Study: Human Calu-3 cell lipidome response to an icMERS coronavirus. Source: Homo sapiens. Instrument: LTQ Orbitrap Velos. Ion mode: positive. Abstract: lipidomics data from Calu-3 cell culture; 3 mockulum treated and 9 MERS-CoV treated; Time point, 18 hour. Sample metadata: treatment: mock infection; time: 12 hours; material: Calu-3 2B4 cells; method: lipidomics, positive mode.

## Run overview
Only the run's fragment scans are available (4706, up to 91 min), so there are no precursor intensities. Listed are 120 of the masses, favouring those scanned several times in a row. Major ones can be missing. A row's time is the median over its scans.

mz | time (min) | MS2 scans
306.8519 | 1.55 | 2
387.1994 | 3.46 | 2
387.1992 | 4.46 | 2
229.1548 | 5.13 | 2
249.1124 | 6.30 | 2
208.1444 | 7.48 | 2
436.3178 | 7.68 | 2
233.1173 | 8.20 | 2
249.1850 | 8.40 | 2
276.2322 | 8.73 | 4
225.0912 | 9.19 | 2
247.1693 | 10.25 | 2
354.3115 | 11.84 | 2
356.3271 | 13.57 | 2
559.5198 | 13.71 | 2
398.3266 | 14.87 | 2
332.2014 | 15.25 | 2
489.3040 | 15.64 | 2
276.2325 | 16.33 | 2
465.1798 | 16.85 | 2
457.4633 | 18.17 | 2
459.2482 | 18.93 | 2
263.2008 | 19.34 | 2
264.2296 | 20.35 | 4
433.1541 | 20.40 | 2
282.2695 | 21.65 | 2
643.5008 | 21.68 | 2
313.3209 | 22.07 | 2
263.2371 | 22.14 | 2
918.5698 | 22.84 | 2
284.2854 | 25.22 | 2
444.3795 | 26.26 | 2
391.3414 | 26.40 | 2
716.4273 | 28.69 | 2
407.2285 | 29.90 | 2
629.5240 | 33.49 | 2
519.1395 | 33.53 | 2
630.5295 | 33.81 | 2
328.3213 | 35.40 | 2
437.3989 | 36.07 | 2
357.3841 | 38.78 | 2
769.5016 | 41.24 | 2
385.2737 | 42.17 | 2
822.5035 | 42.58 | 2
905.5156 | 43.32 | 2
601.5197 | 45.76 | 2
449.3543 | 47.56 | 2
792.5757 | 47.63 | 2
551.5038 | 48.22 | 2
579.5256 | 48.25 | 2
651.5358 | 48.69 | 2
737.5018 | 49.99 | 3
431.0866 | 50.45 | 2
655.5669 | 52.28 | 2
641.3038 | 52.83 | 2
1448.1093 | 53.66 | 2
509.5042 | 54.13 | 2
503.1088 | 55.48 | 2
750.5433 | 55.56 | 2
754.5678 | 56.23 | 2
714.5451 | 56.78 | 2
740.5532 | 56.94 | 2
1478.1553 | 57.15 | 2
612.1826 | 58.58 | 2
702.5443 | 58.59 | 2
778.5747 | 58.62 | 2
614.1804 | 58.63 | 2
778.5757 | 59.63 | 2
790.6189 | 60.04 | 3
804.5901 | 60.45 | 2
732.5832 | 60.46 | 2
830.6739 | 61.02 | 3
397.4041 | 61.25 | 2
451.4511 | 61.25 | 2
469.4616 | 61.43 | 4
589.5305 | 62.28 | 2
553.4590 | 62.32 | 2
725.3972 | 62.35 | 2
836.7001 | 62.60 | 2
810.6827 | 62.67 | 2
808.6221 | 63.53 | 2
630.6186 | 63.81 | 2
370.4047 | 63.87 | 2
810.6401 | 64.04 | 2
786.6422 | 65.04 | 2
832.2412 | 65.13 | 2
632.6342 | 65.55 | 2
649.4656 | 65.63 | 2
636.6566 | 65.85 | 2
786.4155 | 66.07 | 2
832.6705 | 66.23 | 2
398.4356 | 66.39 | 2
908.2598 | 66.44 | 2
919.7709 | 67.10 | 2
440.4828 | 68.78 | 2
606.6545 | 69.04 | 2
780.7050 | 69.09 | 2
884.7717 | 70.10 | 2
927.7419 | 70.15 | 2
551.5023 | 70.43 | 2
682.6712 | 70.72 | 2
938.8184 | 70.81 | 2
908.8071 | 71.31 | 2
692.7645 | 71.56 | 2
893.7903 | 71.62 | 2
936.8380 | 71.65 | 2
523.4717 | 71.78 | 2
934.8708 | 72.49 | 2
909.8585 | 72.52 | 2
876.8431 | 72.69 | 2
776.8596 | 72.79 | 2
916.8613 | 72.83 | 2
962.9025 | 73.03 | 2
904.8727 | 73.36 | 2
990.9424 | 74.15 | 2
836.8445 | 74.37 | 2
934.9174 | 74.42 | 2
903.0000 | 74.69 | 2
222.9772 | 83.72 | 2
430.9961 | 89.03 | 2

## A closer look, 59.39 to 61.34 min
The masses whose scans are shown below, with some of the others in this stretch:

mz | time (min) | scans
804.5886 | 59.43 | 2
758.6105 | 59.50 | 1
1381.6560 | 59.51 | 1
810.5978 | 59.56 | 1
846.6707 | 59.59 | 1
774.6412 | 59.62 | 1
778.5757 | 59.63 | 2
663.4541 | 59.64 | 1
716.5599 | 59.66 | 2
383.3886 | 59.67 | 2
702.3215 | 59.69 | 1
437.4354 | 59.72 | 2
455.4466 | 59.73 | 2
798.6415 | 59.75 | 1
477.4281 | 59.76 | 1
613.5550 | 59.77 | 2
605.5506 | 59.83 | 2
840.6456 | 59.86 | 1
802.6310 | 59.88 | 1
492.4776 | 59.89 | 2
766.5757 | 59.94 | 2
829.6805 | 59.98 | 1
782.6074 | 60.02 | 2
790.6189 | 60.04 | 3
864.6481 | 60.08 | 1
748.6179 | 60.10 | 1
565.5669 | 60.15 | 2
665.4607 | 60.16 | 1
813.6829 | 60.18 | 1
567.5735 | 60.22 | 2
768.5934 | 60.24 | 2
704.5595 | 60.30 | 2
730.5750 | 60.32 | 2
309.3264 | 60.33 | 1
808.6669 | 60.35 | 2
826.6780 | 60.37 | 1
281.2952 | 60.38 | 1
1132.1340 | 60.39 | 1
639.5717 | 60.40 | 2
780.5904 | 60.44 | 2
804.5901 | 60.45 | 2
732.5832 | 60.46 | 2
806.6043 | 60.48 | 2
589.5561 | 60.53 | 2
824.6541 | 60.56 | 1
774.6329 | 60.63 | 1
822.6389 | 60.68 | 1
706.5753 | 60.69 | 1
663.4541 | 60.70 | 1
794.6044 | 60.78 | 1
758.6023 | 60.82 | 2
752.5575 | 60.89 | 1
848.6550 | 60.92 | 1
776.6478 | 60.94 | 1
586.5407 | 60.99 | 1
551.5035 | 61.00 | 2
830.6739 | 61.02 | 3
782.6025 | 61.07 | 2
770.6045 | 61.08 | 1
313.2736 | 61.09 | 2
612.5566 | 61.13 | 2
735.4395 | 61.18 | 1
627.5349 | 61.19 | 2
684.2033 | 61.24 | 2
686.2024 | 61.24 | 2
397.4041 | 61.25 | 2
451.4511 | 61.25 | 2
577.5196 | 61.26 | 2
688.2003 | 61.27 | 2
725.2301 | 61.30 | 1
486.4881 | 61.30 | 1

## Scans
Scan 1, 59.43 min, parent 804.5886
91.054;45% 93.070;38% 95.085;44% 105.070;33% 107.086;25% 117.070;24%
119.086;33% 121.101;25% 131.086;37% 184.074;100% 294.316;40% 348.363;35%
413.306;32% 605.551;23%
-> Ion formula probably C47H83NO7P+. A better scan would help confirm this. Estimated probability 0.70.
Peaks: 91.054 C7H7+; 93.070 C7H9+; 95.085 C7H11+; 105.070 C8H9+; 107.086 C8H11+; 117.070 C9H9+; 119.086 C9H11+; 121.101 C9H13+; 131.086 C10H11+; 184.074 C5H15NO4P+; 294.316 C20H40N+; 348.363 C24H46N+; 413.306 C27H41O3+; 605.551 C39H73O4+

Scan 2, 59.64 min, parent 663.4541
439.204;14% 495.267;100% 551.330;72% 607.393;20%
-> Likely Tris(2,4-di-tert-butylphenyl)phosphate, CC(C)(C)c1ccc(OP(=O)(Oc2ccc(C(C)(C)C)cc2C(C)(C)C)Oc2ccc(C(C)(C)C)cc2C(C)(C)C)c(C(C)(C)C)c1 or a close isomer (C42H63O4P, [M+H]+). Estimated probability 0.75. Likely class: Organic phosphoric acids and derivatives.
Ranked candidates for C42H63O4P [M+H]+: Tris(2,4-di-tert-butylphenyl)phosphate, CC(C)(C)c1ccc(OP(=O)(Oc2ccc(C(C)(C)C)cc2C(C)(C)C)Oc2ccc(C(C)(C)C)cc2C(C)(C)C)c(C(C)(C)C)c1: 0.40; tris(3,5-ditert-butylphenyl) phosphate, CC(C)(C)c1cc(OP(=O)(Oc2cc(C(C)(C)C)cc(C(C)(C)C)c2)Oc2cc(C(C)(C)C)cc(C(C)(C)C)c2)cc(C(C)(C)C)c1: 0.04; something else: 0.56
Peaks: 439.204 C26H32O4P+; 495.267 C30H40O4P+; 551.330 C34H48O4P+; 607.393 C38H56O4P+ (loss of C4H8)

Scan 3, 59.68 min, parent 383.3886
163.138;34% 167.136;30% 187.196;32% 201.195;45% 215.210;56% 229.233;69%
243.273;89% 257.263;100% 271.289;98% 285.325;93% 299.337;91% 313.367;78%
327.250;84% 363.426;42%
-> Ion formula probably C25H51O2+. A better scan would help confirm this. Much of the strong signal is not assigned to this ion.

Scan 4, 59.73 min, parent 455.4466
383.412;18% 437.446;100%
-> Ion formula probably C29H59O3+. A better scan would help confirm this. Much of the strong signal is not assigned to this ion.

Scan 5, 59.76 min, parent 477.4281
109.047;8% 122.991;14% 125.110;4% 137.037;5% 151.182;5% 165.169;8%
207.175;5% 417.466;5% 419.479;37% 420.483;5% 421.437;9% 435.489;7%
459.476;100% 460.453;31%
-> Ion formula probably C29H58NaO3+. Another ion of the same compound would help confirm this.

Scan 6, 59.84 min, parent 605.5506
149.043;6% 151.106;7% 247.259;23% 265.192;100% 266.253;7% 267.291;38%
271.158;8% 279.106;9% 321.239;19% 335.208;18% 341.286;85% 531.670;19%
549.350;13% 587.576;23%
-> The ion is C39H73O4+. A better scan would help confirm this.

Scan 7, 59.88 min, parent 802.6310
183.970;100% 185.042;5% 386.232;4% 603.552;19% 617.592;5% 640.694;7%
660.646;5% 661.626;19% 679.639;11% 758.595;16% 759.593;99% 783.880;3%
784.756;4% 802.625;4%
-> Ion formula probably C45H89NO8P+. A better scan would help confirm this. Estimated probability 0.62.
Peaks: 603.552 C43H71O+; 661.626 C40H86O4P+; 759.593 C43H84O8P+ (loss of C2H5N); 802.625 C45H89NO8P+ precursor

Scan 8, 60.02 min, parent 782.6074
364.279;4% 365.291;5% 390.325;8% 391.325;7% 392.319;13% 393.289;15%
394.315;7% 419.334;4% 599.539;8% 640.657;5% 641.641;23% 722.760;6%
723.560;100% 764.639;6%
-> Ion formula probably C45H85NO7P+.

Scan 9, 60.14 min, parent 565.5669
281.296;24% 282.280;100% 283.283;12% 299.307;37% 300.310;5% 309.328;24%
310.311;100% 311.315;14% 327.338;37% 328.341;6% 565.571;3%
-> Likely N-[2-(hexadecanoylamino)ethyl]octadecanamide, CCCCCCCCCCCCCCCCCC(=O)NCCNC(=O)CCCCCCCCCCCCCCC or a close isomer (C36H72N2O2, [M+H]+). Estimated probability 0.73. Likely class: Fatty Acyls.
Peaks: 281.296 C18H37N2+; 282.280 C18H36NO+; 299.307 C18H39N2O+; 309.328 C20H41N2+; 310.311 C20H40NO+; 327.338 C20H43N2O+; 565.571 C36H73N2O2+ precursor

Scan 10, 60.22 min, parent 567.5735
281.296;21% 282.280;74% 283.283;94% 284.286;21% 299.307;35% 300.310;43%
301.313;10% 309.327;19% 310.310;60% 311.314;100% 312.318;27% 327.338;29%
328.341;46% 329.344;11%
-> The ion is C36H73N2O2+. What was isolated is the M+2 isotope of that ion.

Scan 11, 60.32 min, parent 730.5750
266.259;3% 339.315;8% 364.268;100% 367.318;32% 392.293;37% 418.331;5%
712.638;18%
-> The ion is C41H81NO7P+.

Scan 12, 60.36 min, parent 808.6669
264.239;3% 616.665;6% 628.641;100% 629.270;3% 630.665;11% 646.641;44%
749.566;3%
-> Ion C48H90NO8+, likely [M+H]+ of C48H89NO8; structure open. Estimated probability 0.92. Likely class: Sphingolipids. A better scan would help confirm this.
Peaks: 628.641 C43H82NO+; 646.641 C47H82+•

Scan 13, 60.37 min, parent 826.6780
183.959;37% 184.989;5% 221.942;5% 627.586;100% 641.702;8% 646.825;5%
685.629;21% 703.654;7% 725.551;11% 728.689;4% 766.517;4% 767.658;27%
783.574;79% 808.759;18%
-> Ion formula probably C48H92NO9+. A better scan would help confirm this.

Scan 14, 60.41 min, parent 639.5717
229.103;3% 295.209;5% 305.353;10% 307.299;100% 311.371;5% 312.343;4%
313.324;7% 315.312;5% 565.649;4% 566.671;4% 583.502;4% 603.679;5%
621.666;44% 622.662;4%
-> Ion formula probably C43H75O3+. A better scan would help confirm this.

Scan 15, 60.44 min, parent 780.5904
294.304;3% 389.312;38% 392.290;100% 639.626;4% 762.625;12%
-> The ion is C45H83NO7P+. A better scan would help confirm this.

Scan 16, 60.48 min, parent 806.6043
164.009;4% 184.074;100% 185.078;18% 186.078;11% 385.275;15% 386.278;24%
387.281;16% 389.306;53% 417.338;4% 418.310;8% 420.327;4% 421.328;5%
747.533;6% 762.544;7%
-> Ion formula probably C47H85NO7P+. Estimated probability 0.80.
Peaks: 184.074 C5H15NO4P+; 385.275 C25H37O3+; 389.306 C25H41O3+; 417.338 C27H45O3+; 420.327 C29H42NO+; 747.533 C44H76O7P+ (loss of C3H9N); 762.544 C44H77NO7P+ (loss of C3H8)

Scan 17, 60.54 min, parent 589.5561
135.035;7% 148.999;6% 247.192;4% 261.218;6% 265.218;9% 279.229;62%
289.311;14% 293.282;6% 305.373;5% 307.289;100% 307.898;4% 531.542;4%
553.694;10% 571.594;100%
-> The ion is C39H73O3+. A better scan would help confirm this.

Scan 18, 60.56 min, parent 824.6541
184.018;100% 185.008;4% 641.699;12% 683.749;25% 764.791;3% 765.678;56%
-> The ion is C48H91NO7P+. A better scan would help confirm this.

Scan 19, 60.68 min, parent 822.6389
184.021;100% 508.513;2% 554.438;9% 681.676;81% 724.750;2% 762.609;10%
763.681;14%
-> The ion is C48H89NO7P+. A better scan would help confirm this.

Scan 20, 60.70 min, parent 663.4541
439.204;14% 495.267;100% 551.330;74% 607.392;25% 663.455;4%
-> Likely Tris(2,4-di-tert-butylphenyl)phosphate, CC(C)(C)c1ccc(OP(=O)(Oc2ccc(C(C)(C)C)cc2C(C)(C)C)Oc2ccc(C(C)(C)C)cc2C(C)(C)C)c(C(C)(C)C)c1 or a close isomer (C42H63O4P, [M+H]+). Estimated probability 0.75. Likely class: Organic phosphoric acids and derivatives.
Ranked candidates for C42H63O4P [M+H]+: Tris(2,4-di-tert-butylphenyl)phosphate, CC(C)(C)c1ccc(OP(=O)(Oc2ccc(C(C)(C)C)cc2C(C)(C)C)Oc2ccc(C(C)(C)C)cc2C(C)(C)C)c(C(C)(C)C)c1: 0.40; tris(3,5-ditert-butylphenyl) phosphate, CC(C)(C)c1cc(OP(=O)(Oc2cc(C(C)(C)C)cc(C(C)(C)C)c2)Oc2cc(C(C)(C)C)cc(C(C)(C)C)c2)cc(C(C)(C)C)c1: 0.04; something else: 0.56
Peaks: 439.204 C26H32O4P+; 495.267 C30H40O4P+; 551.330 C34H48O4P+; 607.392 C38H56O4P+ (loss of C4H8); 663.455 C42H64O4P+ precursor

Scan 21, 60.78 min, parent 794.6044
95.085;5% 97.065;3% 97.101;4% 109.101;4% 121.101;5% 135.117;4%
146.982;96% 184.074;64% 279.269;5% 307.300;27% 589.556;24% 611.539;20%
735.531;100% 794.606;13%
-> A weak lead: PC O-36:2, C44H86NO7P, [M+Na]+. Estimated probability 0.66.
Peaks: 95.085 C7H11+; 121.101 C9H13+; 135.117 C10H15+; 146.982 C2H5NaO4P+; 279.269 C19H35O+; 307.300 C21H39O+; 589.556 C39H73O3+; 735.531 C41H77NaO7P+ (loss of C3H9N); 794.606 C44H86NNaO7P+ precursor

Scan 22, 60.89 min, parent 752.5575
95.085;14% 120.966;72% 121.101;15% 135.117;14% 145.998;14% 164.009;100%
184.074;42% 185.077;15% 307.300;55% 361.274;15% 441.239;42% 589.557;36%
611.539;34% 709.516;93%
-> Ion formula probably C41H80NNaO7P+. Estimated probability 0.88. Likely class: Glycerophospholipids. Another ion of the same compound would help confirm this.
Peaks: 95.085 C7H11+; 121.101 C9H13+; 135.117 C10H15+; 145.998 C2H6NNaO3P+; 164.009 C2H8NNaO4P+; 307.300 C21H39O+; 361.274 C23H37O3+; 441.239 C21H39NaO6P+; 589.557 C39H73O3+; 611.539 C39H72NaO3+; 709.516 C39H75NaO7P+ (loss of C2H5N)

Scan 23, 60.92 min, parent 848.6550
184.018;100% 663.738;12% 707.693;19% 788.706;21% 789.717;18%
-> Ion formula probably C50H91NO7P+. A better scan would help confirm this. Much of the strong signal is not assigned to this ion.

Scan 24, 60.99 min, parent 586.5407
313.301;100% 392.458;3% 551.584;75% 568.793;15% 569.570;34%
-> Ion formula probably C35H72NO5+. A better scan would help confirm this. Much of the strong signal is not assigned to this ion.

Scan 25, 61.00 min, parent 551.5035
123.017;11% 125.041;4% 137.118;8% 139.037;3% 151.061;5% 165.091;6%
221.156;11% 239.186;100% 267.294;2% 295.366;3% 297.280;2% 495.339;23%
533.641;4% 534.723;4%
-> Ion formula probably C35H67O4+. A better scan would help confirm this.

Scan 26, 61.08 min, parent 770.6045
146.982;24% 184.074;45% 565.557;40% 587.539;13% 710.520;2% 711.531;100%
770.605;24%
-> Ion formula probably C42H86NNaO7P+. Estimated probability 0.81. Likely class: Glycerophospholipids.
Peaks: 146.982 C2H5NaO4P+; 565.557 C37H73O3+; 711.531 C39H77NaO7P+ (loss of C3H9N); 770.605 C42H86NNaO7P+ precursor

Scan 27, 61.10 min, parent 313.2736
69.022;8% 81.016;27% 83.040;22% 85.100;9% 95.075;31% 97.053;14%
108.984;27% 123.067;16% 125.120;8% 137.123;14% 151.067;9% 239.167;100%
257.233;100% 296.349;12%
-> The ion is C19H37O3+. A better scan would help confirm this. Much of the strong signal is not assigned to this ion.

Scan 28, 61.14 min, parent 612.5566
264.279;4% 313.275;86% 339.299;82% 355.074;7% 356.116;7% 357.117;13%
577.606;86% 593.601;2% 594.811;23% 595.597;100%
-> Ion formula probably C37H74NO5+. A better scan would help confirm this. Much of the strong signal is not assigned to this ion.

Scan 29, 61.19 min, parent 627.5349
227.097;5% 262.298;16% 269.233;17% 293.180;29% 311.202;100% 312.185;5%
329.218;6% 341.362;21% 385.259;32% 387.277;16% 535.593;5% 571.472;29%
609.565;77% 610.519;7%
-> Ion formula probably C41H71O4+.

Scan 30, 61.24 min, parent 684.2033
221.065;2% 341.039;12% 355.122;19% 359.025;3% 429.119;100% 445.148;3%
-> Reads as siloxane background ion. A better scan would help confirm this. Estimated probability 0.93.

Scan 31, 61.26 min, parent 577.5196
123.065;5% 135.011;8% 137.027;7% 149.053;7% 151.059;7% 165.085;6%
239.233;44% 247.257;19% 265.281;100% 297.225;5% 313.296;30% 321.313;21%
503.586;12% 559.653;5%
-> The ion is C37H69O4+. A better scan would help confirm this.

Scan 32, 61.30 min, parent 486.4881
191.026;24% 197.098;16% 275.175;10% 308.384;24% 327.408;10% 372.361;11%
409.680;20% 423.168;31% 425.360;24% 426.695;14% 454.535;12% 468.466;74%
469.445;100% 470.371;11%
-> Ion formula probably C30H64NO3+. A better scan would help confirm this.

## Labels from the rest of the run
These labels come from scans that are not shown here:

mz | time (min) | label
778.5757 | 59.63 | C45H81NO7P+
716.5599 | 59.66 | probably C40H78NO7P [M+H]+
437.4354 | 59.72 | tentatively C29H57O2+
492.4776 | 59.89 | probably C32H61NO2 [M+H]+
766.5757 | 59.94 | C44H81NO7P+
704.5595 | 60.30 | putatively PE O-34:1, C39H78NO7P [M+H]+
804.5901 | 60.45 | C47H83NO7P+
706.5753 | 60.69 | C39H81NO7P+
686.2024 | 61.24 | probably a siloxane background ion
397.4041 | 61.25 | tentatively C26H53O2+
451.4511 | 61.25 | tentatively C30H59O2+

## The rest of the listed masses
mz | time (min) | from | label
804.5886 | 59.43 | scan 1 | tentatively C47H83NO7P+
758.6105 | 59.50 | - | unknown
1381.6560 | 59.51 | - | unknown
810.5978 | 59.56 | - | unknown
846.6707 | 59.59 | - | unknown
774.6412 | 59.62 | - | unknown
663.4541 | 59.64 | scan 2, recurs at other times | likely Tris(2,4-di-tert-butylphenyl)phosphate or an isomer, C42H63O4P [M+H]+, usually a lab contaminant (perhaps background, or a peak's tail)
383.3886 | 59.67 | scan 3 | tentatively C25H51O2+ (the spectrum may be mixed)
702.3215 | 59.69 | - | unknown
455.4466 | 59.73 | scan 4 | tentatively C29H59O3+ (the spectrum may be mixed)
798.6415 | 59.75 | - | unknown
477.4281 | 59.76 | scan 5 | tentatively C29H58NaO3+
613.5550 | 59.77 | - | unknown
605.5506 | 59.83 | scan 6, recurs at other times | probably C39H73O4+ (perhaps background, or a peak's tail)
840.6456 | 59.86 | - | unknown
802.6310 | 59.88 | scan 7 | tentatively C45H89NO8P+
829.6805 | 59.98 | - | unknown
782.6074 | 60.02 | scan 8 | tentatively C45H85NO7P+
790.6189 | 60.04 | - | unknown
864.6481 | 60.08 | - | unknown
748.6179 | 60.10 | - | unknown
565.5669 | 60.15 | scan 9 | likely N-[2-(hexadecanoylamino)ethyl]octadecanamide or an isomer, C36H72N2O2 [M+H]+, usually a lab contaminant
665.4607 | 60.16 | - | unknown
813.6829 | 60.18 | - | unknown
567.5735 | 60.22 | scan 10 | perhaps an isotope peak of C36H73N2O2+
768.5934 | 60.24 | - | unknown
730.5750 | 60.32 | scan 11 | probably C41H81NO7P+
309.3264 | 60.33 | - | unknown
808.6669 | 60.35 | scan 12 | probably C48H89NO8 [M+H]+
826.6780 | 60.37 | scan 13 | tentatively C48H92NO9+
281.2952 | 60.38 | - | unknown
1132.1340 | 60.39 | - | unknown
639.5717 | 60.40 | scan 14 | tentatively C43H75O3+
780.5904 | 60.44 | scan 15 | probably C45H83NO7P+
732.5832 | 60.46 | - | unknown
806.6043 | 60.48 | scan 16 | tentatively C47H85NO7P+
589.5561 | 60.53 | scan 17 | probably C39H73O3+
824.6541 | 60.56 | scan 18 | probably C48H91NO7P+
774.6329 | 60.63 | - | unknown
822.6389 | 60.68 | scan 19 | probably C48H89NO7P+
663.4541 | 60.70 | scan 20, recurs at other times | likely Tris(2,4-di-tert-butylphenyl)phosphate or an isomer, C42H63O4P [M+H]+, usually a lab contaminant (perhaps background, or a peak's tail)
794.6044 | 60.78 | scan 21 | tentatively PC O-36:2, C44H86NO7P [M+Na]+
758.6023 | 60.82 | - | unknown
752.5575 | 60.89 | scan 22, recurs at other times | tentatively C41H80NNaO7P+ (perhaps background, or a peak's tail)
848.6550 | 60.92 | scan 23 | tentatively C50H91NO7P+ (the spectrum may be mixed)
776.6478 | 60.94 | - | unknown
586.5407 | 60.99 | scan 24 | tentatively C35H72NO5+ (the spectrum may be mixed)
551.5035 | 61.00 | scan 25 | tentatively C35H67O4+
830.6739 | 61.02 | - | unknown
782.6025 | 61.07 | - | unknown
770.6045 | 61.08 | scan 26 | tentatively C42H86NNaO7P+
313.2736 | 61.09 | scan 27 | probably C19H37O3+ (the spectrum may be mixed)
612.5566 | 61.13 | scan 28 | tentatively C37H74NO5+ (the spectrum may be mixed)
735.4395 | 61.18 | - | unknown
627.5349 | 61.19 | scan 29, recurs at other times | tentatively C41H71O4+ (perhaps background, or a peak's tail)
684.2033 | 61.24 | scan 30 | probably a siloxane background ion
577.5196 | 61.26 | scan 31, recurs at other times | probably C37H69O4+ (perhaps background, or a peak's tail)
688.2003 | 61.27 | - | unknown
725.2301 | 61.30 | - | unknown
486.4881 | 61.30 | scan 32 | tentatively C30H64NO3+